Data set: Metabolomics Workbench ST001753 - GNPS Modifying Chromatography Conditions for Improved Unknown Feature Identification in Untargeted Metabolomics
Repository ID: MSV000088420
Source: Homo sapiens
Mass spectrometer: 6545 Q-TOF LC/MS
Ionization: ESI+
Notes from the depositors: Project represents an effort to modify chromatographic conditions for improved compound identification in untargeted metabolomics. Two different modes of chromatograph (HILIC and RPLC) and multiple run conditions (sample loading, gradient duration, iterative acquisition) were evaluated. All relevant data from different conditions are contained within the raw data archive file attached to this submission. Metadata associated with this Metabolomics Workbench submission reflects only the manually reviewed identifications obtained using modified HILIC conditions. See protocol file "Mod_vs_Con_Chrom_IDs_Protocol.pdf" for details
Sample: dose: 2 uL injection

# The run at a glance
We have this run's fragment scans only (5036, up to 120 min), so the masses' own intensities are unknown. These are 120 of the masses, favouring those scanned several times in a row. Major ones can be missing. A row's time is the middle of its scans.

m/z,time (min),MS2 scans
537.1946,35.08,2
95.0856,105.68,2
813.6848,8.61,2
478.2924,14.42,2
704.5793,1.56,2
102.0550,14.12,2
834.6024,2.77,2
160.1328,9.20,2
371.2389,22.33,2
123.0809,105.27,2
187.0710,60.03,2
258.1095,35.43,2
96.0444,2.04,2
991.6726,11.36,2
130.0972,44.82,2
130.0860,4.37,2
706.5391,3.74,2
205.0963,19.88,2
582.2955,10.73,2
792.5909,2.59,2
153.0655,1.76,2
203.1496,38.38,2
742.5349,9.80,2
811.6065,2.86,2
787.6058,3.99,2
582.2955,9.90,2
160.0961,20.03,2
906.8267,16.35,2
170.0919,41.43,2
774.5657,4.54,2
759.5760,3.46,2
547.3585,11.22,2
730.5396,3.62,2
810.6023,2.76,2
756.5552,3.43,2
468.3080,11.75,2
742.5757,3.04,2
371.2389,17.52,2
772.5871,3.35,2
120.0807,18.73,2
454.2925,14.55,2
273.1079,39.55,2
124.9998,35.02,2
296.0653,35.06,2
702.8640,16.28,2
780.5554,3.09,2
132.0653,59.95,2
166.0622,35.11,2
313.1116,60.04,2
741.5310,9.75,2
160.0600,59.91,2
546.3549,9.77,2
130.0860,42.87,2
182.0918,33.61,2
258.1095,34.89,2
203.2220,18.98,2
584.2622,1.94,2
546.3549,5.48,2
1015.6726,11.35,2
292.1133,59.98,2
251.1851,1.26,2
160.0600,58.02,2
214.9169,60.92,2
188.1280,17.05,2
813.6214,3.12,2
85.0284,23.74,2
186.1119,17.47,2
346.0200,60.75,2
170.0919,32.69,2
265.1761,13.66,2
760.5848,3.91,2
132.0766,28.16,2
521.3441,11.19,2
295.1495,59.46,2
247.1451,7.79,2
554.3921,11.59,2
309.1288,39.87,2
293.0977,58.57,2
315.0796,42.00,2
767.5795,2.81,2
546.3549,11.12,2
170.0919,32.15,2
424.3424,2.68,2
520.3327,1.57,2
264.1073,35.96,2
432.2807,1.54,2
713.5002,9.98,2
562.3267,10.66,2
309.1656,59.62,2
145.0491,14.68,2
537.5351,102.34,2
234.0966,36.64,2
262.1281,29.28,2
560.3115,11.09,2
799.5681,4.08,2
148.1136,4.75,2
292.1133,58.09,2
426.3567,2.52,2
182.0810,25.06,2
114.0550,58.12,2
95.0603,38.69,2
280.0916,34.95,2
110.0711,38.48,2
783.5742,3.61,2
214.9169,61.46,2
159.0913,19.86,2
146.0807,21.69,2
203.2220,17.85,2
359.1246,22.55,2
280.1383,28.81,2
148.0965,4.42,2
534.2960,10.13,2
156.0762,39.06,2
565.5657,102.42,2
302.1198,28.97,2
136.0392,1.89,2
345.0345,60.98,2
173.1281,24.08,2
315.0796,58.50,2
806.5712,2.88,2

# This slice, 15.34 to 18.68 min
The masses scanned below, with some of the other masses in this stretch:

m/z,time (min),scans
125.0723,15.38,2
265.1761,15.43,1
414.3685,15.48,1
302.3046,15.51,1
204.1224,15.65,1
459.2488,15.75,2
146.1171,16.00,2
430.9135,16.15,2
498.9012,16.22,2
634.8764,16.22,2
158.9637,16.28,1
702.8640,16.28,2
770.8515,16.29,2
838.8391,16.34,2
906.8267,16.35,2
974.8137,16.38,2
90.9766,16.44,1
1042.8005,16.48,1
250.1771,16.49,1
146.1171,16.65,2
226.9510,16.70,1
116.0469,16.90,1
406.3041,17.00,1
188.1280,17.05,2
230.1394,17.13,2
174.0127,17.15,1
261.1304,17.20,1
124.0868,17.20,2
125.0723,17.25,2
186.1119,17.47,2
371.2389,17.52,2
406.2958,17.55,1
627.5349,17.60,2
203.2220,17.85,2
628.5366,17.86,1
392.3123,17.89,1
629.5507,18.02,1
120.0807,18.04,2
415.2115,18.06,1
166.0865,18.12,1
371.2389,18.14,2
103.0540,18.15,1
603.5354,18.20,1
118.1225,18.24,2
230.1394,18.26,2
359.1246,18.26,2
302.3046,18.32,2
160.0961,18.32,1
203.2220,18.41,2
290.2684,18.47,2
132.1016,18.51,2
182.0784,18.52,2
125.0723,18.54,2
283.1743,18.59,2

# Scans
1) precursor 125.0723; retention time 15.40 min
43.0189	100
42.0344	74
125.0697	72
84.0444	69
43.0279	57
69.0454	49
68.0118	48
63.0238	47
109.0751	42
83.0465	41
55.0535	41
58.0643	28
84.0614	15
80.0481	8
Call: Fragments with one fitting formula: 84.0444 C4H6NO+, 69.0454 C3H5N2+, 42.0344 C2H4N+. No confident formula. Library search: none.

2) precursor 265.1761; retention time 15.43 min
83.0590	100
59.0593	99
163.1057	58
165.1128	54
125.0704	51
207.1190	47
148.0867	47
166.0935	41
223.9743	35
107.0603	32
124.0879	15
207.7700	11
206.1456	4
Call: Fragments with one fitting formula: 59.0593 C2H7N2+. No confident formula. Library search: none.

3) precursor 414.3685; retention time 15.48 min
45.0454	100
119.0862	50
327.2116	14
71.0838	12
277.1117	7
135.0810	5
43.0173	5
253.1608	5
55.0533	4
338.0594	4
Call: Ranked ion formulas (unconfirmed): C23H48N3O3+, score 0.58. Top candidate: [M+H]+ of C23H47N3O3. If C23H48N3O3+: peaks explained: 135.0810 C9H11O+, 119.0862 C9H11+, 55.0533 C4H7+, 43.0173 C2H3O+. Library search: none.

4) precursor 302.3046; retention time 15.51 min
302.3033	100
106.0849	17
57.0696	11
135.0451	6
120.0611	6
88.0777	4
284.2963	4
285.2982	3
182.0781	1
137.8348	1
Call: The ion is C18H40NO2+.

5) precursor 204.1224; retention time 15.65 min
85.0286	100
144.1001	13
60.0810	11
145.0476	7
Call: The ion is C9H18NO4+.
Peaks: 60.0810 C3H10N+; 85.0286 C4H5O2+

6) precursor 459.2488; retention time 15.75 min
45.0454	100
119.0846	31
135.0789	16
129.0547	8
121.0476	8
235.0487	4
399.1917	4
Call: Ion formula probably C21H41NaO7P+. Another ion of the same compound would help confirm this. Much of the strong signal is not assigned to this ion.

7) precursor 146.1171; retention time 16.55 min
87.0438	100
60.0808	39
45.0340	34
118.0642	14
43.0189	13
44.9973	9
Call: C7H16NO2+; most likely C7H16NO2 as [M]+. No structure assigned.
Peaks: 44.9973 CHO2+; 45.0340 C2H5O+; 60.0808 C3H10N+ (C4H6O2 lost); 87.0438 C4H7O2+ (C3H9N lost)
Structure candidates for C7H16NO2 [M]+, most likely first: 49% Deoxycarnitine, C[N+](C)(C)CCCC(=O)O; 10% Acetylcholine, CC(=O)OCC[N+](C)(C)C; 41% something else

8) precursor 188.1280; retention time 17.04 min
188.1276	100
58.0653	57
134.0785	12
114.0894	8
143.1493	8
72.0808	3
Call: C9H18NO3+; most likely C9H17NO3 as [M+H]+. No structure assigned.
Peaks: 58.0653 C3H8N+; 72.0808 C4H10N+; 188.1276 C9H18NO3+ (precursor)

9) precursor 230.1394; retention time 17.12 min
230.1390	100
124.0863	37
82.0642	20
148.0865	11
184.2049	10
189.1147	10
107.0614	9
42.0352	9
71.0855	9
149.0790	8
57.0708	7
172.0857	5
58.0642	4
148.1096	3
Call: The ion is C12H16N5+.
Peaks: 58.0642 C3H8N+; 71.0855 C5H11+; 82.0642 C5H8N+; 124.0863 C6H10N3+; 148.0865 C8H10N3+ (C4H6N2 lost); 172.0857 C10H10N3+ (C2H6N2 lost); 230.1390 C12H16N5+ (precursor)

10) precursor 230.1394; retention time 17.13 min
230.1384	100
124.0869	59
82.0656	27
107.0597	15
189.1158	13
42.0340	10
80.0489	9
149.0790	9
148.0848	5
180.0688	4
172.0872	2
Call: The ion is C12H16N5+.
Peaks: 42.0340 C2H4N+; 80.0489 C5H6N+; 82.0656 C5H8N+; 107.0597 C6H7N2+; 124.0869 C6H10N3+; 172.0872 C10H10N3+ (C2H6N2 lost); 230.1384 C12H16N5+ (precursor)

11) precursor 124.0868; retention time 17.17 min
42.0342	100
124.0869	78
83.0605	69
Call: The ion is C6H10N3+. May be an in-source fragment.
Peaks: 42.0342 C2H4N+ (C4H6N2 lost); 83.0605 C4H7N2+ (C2H3N lost); 124.0869 C6H10N3+ (precursor)

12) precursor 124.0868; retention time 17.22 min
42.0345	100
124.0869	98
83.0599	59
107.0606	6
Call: The ion is C6H10N3+.
Peaks: 42.0345 C2H4N+ (C4H6N2 lost); 83.0599 C4H7N2+ (C2H3N lost); 107.0606 C6H7N2+ (NH3 lost); 124.0869 C6H10N3+ (precursor)

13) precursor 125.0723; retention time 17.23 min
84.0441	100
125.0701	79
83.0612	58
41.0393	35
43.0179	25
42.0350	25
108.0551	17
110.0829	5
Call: The ion is C6H9N2O+.
Peaks: 41.0393 C3H5+ (C3H4N2O lost); 43.0179 C2H3O+ (C4H6N2 lost); 83.0612 C4H7N2+ (C2H2O lost); 84.0441 C4H6NO+ (C2H3N lost); 125.0701 C6H9N2O+ (precursor)

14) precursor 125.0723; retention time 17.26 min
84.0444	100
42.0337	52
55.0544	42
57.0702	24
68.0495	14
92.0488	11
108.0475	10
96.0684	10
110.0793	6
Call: Fragments with one fitting formula: 84.0444 C4H6NO+, 68.0495 C4H6N+, 57.0702 C4H9+, 55.0544 C4H7+, 42.0337 C2H4N+. No confident formula. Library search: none.

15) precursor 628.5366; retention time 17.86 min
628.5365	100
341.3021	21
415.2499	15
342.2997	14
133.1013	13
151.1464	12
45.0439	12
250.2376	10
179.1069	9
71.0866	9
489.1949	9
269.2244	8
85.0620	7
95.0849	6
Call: Fragments with one fitting formula: 133.1013 C10H13+, 95.0849 C7H11+. No confident formula. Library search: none.

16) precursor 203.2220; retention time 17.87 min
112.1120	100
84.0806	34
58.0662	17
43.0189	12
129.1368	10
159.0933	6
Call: No confident formula. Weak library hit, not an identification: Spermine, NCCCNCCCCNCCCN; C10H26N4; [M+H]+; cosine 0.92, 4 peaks.

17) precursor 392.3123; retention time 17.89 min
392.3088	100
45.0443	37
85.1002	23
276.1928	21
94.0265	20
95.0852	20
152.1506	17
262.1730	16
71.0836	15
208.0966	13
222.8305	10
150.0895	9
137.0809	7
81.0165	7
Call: Fragments with one fitting formula: 95.0852 C7H11+, 85.1002 C6H13+. No confident formula. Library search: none.

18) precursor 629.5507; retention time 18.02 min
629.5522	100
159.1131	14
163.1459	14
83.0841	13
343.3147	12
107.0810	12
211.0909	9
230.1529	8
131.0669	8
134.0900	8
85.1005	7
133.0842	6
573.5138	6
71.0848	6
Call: Fragments with one fitting formula: 107.0810 C3H11N2O2+, 85.1005 C6H13+, 71.0848 C5H11+. No confident formula. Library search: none.

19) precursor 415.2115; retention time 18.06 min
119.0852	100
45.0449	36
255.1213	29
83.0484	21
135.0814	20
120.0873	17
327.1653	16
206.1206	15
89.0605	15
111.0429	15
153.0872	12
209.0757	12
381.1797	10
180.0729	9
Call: C24H31O6+; most likely C24H30O6 as [M+H]+. No structure assigned.
Peaks: 83.0484 C5H7O+; 111.0429 C6H7O2+; 119.0852 C9H11+; 255.1213 C13H19O5+

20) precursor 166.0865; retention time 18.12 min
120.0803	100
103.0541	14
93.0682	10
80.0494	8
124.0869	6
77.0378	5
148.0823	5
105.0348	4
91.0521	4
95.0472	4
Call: C9H12NO2+; most likely C9H11NO2 as [M+H]+. No structure assigned. This scan alone may not settle the call.
Peaks: 77.0378 C6H5+ (C3H7NO2 lost); 80.0494 C5H6N+ (C4H6O2 lost); 103.0541 C8H7+ (CH5NO2 lost); 120.0803 C8H10N+ (CH2O2 lost)

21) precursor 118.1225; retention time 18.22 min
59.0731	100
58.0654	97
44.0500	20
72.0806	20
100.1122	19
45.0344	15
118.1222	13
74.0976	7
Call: [M+H]+ of C6H15NO, probably N,N-Diethylethanolamine, CCN(CC)CCO.
Peaks: 44.0500 C2H6N+ (C4H10O lost); 58.0654 C3H8N+ (C3H8O lost); 72.0806 C4H10N+ (C2H6O lost); 100.1122 C6H14N+ (H2O lost); 118.1222 C6H16NO+ (precursor)
Structure candidates for C6H15NO [M+H]+, most likely first: 80% N,N-Diethylethanolamine, CCN(CC)CCO; 20% something else

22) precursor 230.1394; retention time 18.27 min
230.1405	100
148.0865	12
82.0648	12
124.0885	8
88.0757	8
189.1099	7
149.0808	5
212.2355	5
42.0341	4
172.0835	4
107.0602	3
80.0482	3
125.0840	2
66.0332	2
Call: The ion is C12H16N5+. This scan alone may not settle the call.

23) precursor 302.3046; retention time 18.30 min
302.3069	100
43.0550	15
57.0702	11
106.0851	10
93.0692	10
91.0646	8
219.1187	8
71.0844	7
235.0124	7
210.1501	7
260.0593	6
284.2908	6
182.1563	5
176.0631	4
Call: Ranked ion formulas (unconfirmed): C18H40NO2+, score 0.79. Top candidate: [M+H]+ of C18H39NO2. If C18H40NO2+: assigned ions: 106.0851 C4H12NO2+, 93.0692 C7H9+, 71.0844 C5H11+, 57.0702 C4H9+, 43.0550 C3H7+. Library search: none.

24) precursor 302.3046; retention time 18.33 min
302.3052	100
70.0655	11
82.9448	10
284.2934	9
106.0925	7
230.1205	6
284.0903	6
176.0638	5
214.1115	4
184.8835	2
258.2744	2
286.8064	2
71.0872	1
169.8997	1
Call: The ion is C18H40NO2+.

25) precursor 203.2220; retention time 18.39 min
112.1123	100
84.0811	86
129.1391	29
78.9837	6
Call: The ion is C10H27N4+.
Peaks: 84.0811 C5H10N+; 129.1391 C7H17N2+ (C3H10N2 lost)

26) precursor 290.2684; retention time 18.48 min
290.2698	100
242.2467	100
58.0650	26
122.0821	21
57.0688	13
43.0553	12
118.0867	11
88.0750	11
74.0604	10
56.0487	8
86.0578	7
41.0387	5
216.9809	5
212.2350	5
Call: [M+H]+ of C16H35NO3; a weak lead is N,N-bis(2-hydroxyethyl)dodecan-1-amine oxide, CCCCCCCCCCCC[N+]([O-])(CCO)CCO or something close to it. Class: Organonitrogen compounds.
Peaks: 41.0387 C3H5+; 56.0487 C3H6N+; 57.0688 C4H9+; 58.0650 C3H8N+; 74.0604 C3H8NO+; 88.0750 C4H10NO+; 118.0867 C5H12NO2+; 242.2467 C15H32NO+ (CH4O2 lost); 290.2698 C16H36NO3+ (precursor)
Structure candidates for C16H35NO3 [M+H]+, most likely first: 30% N,N-bis(2-hydroxyethyl)dodecan-1-amine oxide, CCCCCCCCCCCC[N+]([O-])(CCO)CCO; 70% something else

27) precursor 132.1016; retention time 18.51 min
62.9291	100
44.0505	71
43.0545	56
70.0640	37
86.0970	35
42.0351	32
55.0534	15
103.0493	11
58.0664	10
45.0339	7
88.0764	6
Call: The ion is C6H14NO2+. This scan alone may not settle the call.

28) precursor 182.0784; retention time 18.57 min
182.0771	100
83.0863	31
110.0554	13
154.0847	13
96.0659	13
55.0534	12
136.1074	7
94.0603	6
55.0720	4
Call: Ion formula probably C7H13NNaO3+. This scan alone may not settle the call.

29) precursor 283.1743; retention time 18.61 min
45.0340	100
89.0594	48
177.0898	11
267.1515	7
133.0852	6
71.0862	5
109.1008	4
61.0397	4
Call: [M+H]+ of C12H26O7; best candidate, uncertain: Hexaethylene glycol, OCCOCCOCCOCCOCCOCCO.
Peaks: 45.0340 C2H5O+; 71.0862 C5H11+; 89.0594 C4H9O2+; 109.1008 C8H13+; 133.0852 C6H13O3+
Structure candidates for C12H26O7 [M+H]+, most likely first: 68% Hexaethylene glycol, OCCOCCOCCOCCOCCOCCO; 32% something else

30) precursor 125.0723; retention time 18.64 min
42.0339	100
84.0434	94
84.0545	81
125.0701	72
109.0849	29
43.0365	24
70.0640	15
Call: Fragments with one fitting formula: 42.0339 C2H4N+. No confident formula. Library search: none.

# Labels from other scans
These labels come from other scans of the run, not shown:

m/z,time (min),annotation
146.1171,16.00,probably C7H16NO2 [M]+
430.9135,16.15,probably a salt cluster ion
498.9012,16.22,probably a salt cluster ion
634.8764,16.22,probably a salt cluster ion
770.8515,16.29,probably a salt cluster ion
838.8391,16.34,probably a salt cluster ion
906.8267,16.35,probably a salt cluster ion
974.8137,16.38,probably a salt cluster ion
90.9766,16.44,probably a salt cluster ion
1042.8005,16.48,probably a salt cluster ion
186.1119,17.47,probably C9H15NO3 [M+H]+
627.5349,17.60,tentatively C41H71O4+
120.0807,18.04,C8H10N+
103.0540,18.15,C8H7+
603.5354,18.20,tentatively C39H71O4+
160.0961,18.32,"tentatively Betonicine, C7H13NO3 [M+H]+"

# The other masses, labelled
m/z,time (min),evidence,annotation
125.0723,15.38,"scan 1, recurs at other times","unknown (perhaps background, or a peak's tail)"
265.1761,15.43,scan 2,unknown
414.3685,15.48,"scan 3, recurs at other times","unknown (perhaps background, or a peak's tail)"
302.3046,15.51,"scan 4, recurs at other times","probably C18H40NO2+ (perhaps background, or a peak's tail)"
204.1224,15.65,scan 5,C9H18NO4+
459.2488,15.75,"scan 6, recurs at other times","tentatively C21H41NaO7P+ (the spectrum may be mixed) (perhaps background, or a peak's tail)"
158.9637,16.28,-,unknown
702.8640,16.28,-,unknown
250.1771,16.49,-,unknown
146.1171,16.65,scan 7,probably C7H16NO2 [M]+
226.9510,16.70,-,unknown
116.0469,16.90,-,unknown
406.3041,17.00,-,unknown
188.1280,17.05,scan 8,probably C9H17NO3 [M+H]+
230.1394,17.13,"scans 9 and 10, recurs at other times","C12H16N5+ (perhaps background, or a peak's tail)"
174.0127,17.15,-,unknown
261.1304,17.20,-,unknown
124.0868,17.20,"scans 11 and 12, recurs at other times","C6H10N3+ (perhaps background, or a peak's tail)"
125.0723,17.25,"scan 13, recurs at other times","C6H9N2O+ (perhaps background, or a peak's tail)"
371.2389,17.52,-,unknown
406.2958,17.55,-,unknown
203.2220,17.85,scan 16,unknown
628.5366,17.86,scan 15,unknown
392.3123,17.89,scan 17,unknown
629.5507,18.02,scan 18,unknown
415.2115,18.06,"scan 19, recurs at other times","probably C24H30O6 [M+H]+ (perhaps background, or a peak's tail)"
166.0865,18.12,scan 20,probably C9H11NO2 [M+H]+
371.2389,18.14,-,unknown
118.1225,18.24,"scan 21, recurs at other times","likely N,N-Diethylethanolamine, C6H15NO [M+H]+, usually a lab contaminant (perhaps background, or a peak's tail)"
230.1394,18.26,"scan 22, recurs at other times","probably C12H16N5+ (perhaps background, or a peak's tail)"
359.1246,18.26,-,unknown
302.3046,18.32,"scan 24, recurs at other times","probably C18H40NO2+ (perhaps background, or a peak's tail)"
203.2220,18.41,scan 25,C10H27N4+
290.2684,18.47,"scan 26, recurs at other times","tentatively N,N-bis(2-hydroxyethyl)dodecan-1-amine oxide or an isomer, C16H35NO3 [M+H]+, usually a lab contaminant (perhaps background, or a peak's tail)"
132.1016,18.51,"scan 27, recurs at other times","probably C6H14NO2+ (perhaps background, or a peak's tail)"
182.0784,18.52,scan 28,tentatively C7H13NNaO3+
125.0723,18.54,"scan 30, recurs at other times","unknown (perhaps background, or a peak's tail)"
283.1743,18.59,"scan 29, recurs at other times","tentatively Hexaethylene glycol, C12H26O7 [M+H]+, usually a lab contaminant (perhaps background, or a peak's tail)"